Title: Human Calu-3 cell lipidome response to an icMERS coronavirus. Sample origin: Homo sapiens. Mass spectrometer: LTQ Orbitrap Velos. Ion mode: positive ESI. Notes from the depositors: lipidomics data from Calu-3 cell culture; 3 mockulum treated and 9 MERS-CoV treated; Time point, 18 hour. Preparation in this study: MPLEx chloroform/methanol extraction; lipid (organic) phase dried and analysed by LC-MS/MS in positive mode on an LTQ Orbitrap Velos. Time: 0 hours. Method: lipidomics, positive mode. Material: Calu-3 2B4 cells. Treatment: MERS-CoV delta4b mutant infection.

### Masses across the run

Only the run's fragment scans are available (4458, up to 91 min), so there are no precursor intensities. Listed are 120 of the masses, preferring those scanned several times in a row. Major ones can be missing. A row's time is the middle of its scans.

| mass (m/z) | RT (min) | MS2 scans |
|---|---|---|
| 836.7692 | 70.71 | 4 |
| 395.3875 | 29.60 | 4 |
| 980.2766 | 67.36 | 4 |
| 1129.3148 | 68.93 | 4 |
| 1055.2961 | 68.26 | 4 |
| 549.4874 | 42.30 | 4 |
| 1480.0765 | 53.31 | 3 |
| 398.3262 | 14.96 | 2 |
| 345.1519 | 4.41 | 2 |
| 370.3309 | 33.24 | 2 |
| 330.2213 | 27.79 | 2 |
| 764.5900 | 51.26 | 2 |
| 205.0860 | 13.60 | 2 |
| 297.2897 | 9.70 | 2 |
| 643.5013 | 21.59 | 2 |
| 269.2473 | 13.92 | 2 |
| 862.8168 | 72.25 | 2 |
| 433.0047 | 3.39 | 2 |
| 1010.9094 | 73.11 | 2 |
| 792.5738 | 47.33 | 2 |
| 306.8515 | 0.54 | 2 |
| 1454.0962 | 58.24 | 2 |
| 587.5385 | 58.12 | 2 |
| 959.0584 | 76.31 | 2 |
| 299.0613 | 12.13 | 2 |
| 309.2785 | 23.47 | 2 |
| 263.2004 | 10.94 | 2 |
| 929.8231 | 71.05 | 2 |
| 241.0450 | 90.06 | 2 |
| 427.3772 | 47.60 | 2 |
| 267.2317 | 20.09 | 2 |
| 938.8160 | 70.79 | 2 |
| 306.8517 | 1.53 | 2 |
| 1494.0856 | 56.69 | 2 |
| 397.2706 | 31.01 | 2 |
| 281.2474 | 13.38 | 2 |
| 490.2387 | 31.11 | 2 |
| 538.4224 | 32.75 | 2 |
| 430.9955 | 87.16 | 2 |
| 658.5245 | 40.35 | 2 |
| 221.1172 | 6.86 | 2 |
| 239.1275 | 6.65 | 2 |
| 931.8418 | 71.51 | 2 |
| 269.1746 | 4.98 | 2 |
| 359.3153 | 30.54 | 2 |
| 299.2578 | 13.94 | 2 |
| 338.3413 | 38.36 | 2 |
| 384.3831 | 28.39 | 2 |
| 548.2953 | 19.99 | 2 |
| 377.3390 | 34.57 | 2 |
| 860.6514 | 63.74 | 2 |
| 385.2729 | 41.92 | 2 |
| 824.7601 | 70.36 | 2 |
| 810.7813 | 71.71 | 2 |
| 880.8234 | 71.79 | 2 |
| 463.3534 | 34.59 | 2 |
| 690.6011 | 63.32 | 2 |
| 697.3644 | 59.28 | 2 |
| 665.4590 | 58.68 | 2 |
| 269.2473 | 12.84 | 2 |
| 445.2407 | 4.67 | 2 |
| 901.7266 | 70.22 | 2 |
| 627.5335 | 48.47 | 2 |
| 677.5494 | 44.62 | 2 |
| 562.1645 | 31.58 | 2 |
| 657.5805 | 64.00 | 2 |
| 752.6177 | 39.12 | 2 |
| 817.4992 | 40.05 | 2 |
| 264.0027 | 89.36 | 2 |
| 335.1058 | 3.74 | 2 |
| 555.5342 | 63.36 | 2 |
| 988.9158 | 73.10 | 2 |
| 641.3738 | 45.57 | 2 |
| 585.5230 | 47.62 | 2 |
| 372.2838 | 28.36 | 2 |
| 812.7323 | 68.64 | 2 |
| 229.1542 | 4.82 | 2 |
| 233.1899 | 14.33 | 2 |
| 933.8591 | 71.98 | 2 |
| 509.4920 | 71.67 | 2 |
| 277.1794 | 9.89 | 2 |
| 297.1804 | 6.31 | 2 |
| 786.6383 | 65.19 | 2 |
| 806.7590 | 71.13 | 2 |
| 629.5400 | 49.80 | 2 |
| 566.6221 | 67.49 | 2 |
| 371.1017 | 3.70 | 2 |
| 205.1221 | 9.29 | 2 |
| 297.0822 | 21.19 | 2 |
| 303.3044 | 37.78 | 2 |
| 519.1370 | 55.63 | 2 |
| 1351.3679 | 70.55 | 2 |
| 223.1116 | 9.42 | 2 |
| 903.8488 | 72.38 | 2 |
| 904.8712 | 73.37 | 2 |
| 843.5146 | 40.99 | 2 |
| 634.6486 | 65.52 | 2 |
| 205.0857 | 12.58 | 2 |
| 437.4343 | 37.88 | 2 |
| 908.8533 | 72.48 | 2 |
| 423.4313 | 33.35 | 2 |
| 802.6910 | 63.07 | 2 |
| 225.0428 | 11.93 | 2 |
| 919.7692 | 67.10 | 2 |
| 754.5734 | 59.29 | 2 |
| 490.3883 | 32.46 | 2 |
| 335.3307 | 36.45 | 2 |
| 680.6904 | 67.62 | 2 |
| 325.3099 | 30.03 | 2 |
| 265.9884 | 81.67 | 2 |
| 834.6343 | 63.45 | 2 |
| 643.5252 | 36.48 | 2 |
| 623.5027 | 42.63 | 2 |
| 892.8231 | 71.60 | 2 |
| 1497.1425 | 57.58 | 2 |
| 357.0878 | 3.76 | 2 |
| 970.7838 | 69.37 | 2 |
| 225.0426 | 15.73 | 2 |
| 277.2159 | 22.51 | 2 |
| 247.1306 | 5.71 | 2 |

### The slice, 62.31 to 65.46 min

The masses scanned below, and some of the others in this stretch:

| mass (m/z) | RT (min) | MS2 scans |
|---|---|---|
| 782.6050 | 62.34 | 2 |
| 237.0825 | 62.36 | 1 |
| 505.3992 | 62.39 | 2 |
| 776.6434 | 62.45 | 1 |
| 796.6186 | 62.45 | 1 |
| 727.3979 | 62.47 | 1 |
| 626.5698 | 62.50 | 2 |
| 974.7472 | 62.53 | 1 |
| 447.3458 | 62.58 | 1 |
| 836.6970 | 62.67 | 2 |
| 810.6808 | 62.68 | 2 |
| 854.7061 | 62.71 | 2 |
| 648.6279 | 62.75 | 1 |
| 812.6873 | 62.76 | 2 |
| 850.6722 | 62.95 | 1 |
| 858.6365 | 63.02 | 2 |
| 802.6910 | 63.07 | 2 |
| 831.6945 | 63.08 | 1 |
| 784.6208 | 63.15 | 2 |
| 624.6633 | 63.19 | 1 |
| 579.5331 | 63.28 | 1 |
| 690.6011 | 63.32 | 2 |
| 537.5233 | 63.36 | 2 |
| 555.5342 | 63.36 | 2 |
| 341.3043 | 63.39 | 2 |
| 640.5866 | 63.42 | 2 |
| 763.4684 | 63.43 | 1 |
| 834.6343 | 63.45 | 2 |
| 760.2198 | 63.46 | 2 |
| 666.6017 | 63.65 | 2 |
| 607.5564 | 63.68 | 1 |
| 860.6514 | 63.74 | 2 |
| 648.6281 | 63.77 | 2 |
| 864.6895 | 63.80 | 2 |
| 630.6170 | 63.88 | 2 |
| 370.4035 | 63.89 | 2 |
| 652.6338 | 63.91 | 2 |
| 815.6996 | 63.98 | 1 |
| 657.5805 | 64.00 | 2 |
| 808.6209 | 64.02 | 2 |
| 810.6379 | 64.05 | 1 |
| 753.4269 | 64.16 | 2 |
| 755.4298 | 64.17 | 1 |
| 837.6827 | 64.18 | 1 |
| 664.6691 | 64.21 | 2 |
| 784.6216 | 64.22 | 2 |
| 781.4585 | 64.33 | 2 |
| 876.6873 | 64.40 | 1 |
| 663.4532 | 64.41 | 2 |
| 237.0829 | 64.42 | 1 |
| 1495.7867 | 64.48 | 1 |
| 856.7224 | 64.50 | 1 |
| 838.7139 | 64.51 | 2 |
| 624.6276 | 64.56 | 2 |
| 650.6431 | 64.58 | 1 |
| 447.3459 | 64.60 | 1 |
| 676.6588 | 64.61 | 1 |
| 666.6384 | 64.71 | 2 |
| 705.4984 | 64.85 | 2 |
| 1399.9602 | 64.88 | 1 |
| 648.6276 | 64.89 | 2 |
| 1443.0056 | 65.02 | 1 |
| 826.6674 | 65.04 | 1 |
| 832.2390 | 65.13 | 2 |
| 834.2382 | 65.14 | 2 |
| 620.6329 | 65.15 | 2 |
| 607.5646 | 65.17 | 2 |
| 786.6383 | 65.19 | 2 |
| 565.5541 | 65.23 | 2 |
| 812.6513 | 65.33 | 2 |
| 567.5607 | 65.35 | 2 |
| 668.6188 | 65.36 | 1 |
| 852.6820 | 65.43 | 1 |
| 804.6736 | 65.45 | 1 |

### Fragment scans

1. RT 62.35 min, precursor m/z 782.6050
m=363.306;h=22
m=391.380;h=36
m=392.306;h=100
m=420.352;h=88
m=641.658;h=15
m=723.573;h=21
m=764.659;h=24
C45H85NO7P+; most likely C45H86NO8P as [M+H-H2O]+. No structure assigned.
Fragment ions: 363.306 C27H39+

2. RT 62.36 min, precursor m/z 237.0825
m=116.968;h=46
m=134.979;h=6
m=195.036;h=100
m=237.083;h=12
Reads as inorganic or metal-containing ion.

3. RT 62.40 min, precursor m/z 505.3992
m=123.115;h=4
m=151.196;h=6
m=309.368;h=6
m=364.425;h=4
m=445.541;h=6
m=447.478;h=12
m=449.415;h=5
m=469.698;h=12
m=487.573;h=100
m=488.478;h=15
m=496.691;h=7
Best ion formula, uncertain: C30H53N2O4+. This scan alone may not settle the call.

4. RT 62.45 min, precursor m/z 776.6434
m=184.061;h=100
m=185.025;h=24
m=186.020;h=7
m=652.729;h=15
Tentatively the lipid PE O-39:1 (C44H88NO7P, [M+H]+). The selected precursor is its M+2 isotope peak.

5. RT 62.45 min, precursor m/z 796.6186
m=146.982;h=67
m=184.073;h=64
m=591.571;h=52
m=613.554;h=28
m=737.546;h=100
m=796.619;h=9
Best ion formula, uncertain: C44H88NNaO7P+. Class: Glycerophospholipids.
Fragment ions: 146.982 C2H5NaO4P+ | 737.546 C41H79NaO7P+ (C3H9N lost) | 796.619 C44H88NNaO7P+ (precursor)

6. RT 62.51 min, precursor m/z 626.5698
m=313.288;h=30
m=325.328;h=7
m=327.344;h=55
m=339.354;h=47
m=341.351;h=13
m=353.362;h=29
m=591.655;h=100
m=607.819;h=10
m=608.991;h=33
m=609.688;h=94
Best ion formula, uncertain: C38H76NO5+. This scan alone may not settle the call.

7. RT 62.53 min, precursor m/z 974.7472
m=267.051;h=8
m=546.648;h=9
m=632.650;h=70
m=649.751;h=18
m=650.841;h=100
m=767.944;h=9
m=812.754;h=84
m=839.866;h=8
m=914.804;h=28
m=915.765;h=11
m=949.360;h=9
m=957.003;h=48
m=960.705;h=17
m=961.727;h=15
Best ion formula, uncertain: C54H104NO13+. This scan alone may not settle the call.

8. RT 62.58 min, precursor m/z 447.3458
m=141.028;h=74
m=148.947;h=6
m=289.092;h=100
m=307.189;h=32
C28H47O4+; most likely C28H46O4 as [M+H]+. No structure assigned. Some main peaks are unassigned, so the spectrum may be mixed.

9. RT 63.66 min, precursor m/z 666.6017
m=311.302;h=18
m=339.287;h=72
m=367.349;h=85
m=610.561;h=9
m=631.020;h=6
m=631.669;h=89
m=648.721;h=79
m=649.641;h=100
Best ion formula, uncertain: C41H80NO5+. Some main peaks are unassigned, so the spectrum may be mixed.

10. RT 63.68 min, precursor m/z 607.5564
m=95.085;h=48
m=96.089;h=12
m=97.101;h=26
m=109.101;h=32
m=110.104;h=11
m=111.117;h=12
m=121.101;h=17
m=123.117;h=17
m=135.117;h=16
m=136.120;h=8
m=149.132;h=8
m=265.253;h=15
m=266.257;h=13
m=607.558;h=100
Best ion formula, uncertain: C39H73O4+.

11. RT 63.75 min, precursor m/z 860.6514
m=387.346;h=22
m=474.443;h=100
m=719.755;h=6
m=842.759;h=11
Composition C51H91NO7P+; not identified further. This scan alone may not settle the call.
Fragment ions: 387.346 C23H47O4+

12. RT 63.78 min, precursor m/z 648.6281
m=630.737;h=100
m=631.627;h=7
Composition C42H82NO3+; not identified further. This scan alone may not settle the call. Some main peaks are unassigned, so the spectrum may be mixed.

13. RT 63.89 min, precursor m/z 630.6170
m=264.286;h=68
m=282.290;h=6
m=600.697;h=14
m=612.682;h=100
Composition C42H80NO2+; not identified further. This scan alone may not settle the call. Some main peaks are unassigned, so the spectrum may be mixed.

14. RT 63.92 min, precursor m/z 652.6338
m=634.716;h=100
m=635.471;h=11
Reads as inorganic or metal-containing ion.

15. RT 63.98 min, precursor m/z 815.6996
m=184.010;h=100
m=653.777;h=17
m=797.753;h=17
Best ion formula, uncertain: C47H96N2O6P+. Some main peaks are unassigned, so the spectrum may be mixed.

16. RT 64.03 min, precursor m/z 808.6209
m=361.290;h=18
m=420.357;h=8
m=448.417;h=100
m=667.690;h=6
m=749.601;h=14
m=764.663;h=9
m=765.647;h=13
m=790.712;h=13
Composition C47H87NO7P+; not identified further. Class: Glycerophospholipids. This scan alone may not settle the call.
Fragment ions: 361.290 C27H37+

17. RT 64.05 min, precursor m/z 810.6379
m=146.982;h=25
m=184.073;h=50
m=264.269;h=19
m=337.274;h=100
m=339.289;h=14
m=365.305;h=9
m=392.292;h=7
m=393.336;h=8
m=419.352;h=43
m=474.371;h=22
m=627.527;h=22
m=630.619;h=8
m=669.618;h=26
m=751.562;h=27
Best ion formula, uncertain: C47H89NO7P+.
Fragment ions: 184.073 C5H15NO4P+ | 264.269 C18H34N+ | 337.274 C21H37O3+ | 339.289 C21H39O3+ | 365.305 C23H41O3+ | 392.292 C20H43NO4P+ | 393.336 C25H45O3+ | 419.352 C27H47O3+ | 474.371 C26H53NO4P+ | 630.619 C42H80NO2+ | 669.618 C45H81O3+ | 751.562 C44H80O7P+ (C3H9N lost)

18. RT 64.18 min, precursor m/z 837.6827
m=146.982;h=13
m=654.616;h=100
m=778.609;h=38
Probably SM 42:1;O2, C47H95N2O6P, as [M+Na]+.
Fragment ions: 146.982 C2H5NaO4P+ | 778.609 C44H86NNaO6P+ (C3H9N lost)

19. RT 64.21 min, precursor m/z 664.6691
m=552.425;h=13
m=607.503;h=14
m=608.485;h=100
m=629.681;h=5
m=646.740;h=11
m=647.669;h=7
Reads as inorganic or metal-containing ion. This scan alone may not settle the call.

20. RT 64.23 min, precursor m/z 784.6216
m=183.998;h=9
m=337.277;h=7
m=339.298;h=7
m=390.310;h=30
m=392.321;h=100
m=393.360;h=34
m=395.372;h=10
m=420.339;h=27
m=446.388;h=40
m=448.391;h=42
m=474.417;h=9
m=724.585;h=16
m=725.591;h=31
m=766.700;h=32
Tentatively the lipid PE 40:1 (C45H88NO8P, [M+H-H2O]+).
Fragment ions: 448.391 C25H55NO3P+

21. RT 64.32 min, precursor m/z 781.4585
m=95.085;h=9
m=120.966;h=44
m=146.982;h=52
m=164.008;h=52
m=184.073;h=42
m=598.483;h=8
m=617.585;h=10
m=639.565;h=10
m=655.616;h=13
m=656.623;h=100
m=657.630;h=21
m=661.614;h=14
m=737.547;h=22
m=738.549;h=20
Low-mass fragments fit 95.085 C7H11+.

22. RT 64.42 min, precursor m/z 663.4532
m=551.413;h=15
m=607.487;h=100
Composition C42H64O4P+; not identified further. This scan alone may not settle the call. Some main peaks are unassigned, so the spectrum may be mixed.

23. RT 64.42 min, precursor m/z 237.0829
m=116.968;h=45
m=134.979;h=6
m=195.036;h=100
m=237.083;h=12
Reads as inorganic or metal-containing ion.

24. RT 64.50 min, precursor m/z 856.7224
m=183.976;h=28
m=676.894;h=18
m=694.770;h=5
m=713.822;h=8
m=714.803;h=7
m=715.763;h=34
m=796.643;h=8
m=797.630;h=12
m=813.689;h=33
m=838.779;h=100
Best ion formula, uncertain: C50H98NO9+. This scan alone may not settle the call. Some main peaks are unassigned, so the spectrum may be mixed.

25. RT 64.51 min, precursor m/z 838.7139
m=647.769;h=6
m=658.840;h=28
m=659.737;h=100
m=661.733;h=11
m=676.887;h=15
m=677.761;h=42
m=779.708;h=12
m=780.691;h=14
Composition C50H96NO8+; not identified further. This scan alone may not settle the call.

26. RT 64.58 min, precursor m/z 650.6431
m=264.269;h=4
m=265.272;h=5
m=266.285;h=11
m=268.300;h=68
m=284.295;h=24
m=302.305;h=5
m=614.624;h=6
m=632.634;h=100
Tentatively the lipid Cer 42:1;O2 (C42H83NO3, [M+H]+).
Fragment ions: 264.269 C18H34N+ | 266.285 C18H36N+ | 268.300 C18H38N+ | 284.295 C18H38NO+ | 302.305 C18H40NO2+ | 614.624 C42H80NO+ (2 H2O lost) | 632.634 C42H82NO2+ (H2O lost)

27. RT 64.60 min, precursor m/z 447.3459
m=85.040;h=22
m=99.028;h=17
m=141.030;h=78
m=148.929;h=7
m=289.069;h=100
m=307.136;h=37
Best ion formula, uncertain: C28H47O4+. This scan alone may not settle the call. Some main peaks are unassigned, so the spectrum may be mixed.

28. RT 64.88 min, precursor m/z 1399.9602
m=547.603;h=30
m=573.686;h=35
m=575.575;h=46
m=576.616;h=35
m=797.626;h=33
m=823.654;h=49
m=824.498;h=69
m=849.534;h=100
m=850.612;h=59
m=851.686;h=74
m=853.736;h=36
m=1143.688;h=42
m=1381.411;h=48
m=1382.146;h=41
Best ion formula, uncertain: C75H142NaO17P2+. Some main peaks are unassigned, so the spectrum may be mixed.

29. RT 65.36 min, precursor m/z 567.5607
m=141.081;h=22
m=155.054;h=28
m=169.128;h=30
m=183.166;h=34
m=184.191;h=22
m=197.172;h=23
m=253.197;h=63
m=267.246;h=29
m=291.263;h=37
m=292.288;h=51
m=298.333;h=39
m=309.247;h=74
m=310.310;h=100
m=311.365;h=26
Unknown.

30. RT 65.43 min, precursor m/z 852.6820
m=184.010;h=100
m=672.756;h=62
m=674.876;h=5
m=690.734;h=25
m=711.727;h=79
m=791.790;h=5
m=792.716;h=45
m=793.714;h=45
Best ion formula, uncertain: C50H95NO7P+. Some main peaks are unassigned, so the spectrum may be mixed.

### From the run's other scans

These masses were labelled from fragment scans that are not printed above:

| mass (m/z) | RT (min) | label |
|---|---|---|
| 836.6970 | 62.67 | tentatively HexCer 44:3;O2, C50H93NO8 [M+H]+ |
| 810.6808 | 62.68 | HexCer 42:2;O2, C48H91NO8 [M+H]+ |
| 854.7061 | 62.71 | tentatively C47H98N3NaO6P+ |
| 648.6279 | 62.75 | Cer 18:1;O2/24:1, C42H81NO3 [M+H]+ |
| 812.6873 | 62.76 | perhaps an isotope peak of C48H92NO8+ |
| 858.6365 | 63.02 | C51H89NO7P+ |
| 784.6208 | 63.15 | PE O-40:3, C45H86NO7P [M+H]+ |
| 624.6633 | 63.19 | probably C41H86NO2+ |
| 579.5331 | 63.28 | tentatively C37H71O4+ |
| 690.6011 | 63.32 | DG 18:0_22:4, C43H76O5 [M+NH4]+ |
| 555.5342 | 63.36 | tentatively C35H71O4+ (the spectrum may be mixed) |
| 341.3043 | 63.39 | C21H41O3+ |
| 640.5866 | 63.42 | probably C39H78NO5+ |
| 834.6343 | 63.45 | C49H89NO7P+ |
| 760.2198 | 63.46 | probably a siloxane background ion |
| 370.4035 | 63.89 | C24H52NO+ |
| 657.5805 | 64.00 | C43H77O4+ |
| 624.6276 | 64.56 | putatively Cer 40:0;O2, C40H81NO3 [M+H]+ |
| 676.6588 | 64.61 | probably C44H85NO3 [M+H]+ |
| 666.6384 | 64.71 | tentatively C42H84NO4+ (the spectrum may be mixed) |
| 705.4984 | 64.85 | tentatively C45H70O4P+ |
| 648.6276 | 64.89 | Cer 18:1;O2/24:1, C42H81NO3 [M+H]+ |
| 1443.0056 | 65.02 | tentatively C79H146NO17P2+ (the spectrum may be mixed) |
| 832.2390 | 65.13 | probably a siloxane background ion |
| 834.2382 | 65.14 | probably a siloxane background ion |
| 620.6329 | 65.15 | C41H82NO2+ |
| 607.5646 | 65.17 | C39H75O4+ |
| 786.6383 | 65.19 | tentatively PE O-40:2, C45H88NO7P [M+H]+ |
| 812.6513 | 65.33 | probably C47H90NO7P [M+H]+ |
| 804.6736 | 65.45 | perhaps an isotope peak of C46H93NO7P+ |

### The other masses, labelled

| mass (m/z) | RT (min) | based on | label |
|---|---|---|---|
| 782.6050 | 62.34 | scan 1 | probably C45H86NO8P [M+H-H2O]+ |
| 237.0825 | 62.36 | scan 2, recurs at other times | probably an inorganic or metal-containing ion (perhaps background, or a peak's tail) |
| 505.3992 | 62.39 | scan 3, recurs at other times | tentatively C30H53N2O4+ (perhaps background, or a peak's tail) |
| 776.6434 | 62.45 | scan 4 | perhaps an isotope peak of C44H89NO7P+ |
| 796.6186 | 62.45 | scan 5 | tentatively C44H88NNaO7P+ |
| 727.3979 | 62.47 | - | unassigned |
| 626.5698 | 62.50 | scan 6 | tentatively C38H76NO5+ |
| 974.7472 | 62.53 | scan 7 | tentatively C54H104NO13+ |
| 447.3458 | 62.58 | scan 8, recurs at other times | probably C28H46O4 [M+H]+ (the spectrum may be mixed) (perhaps background, or a peak's tail) |
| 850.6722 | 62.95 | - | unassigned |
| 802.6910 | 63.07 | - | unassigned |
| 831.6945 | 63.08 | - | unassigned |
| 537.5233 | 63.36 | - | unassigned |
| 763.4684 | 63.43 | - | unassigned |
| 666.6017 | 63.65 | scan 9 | tentatively C41H80NO5+ (the spectrum may be mixed) |
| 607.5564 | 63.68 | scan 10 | perhaps an isotope peak of C39H73O4+ |
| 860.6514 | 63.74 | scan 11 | probably C51H91NO7P+ |
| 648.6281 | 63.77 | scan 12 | probably C42H82NO3+ (the spectrum may be mixed) |
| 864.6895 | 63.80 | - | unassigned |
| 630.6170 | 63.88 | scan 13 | probably C42H80NO2+ (the spectrum may be mixed) |
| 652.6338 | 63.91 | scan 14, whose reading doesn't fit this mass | unassigned |
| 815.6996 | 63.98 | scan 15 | tentatively C47H96N2O6P+ (the spectrum may be mixed) |
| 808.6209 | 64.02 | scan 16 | probably C47H87NO7P+ |
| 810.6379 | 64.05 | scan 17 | tentatively C47H89NO7P+ |
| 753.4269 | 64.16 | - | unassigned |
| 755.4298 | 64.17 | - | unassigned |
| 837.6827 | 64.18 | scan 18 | likely SM 42:1;O2, C47H95N2O6P [M+Na]+ |
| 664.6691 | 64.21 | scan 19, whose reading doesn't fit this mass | unassigned |
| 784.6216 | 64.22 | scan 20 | tentatively PE 40:1, C45H88NO8P [M+H-H2O]+ |
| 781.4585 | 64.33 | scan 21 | unassigned |
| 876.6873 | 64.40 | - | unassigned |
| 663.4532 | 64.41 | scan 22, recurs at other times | probably C42H64O4P+ (the spectrum may be mixed) (perhaps background, or a peak's tail) |
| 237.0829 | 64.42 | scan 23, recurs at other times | probably an inorganic or metal-containing ion (perhaps background, or a peak's tail) |
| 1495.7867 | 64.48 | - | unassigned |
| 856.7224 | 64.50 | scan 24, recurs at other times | tentatively C50H98NO9+ (the spectrum may be mixed) (perhaps background, or a peak's tail) |
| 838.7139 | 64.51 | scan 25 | probably C50H96NO8+ |
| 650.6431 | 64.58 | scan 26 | tentatively Cer 42:1;O2, C42H83NO3 [M+H]+ |
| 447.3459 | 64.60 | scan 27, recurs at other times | tentatively C28H47O4+ (the spectrum may be mixed) (perhaps background, or a peak's tail) |
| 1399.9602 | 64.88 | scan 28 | tentatively C75H142NaO17P2+ (the spectrum may be mixed) |
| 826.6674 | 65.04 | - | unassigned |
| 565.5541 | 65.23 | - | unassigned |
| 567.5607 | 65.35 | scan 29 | unassigned |
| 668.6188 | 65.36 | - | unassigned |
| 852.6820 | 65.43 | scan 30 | tentatively C50H95NO7P+ (the spectrum may be mixed) |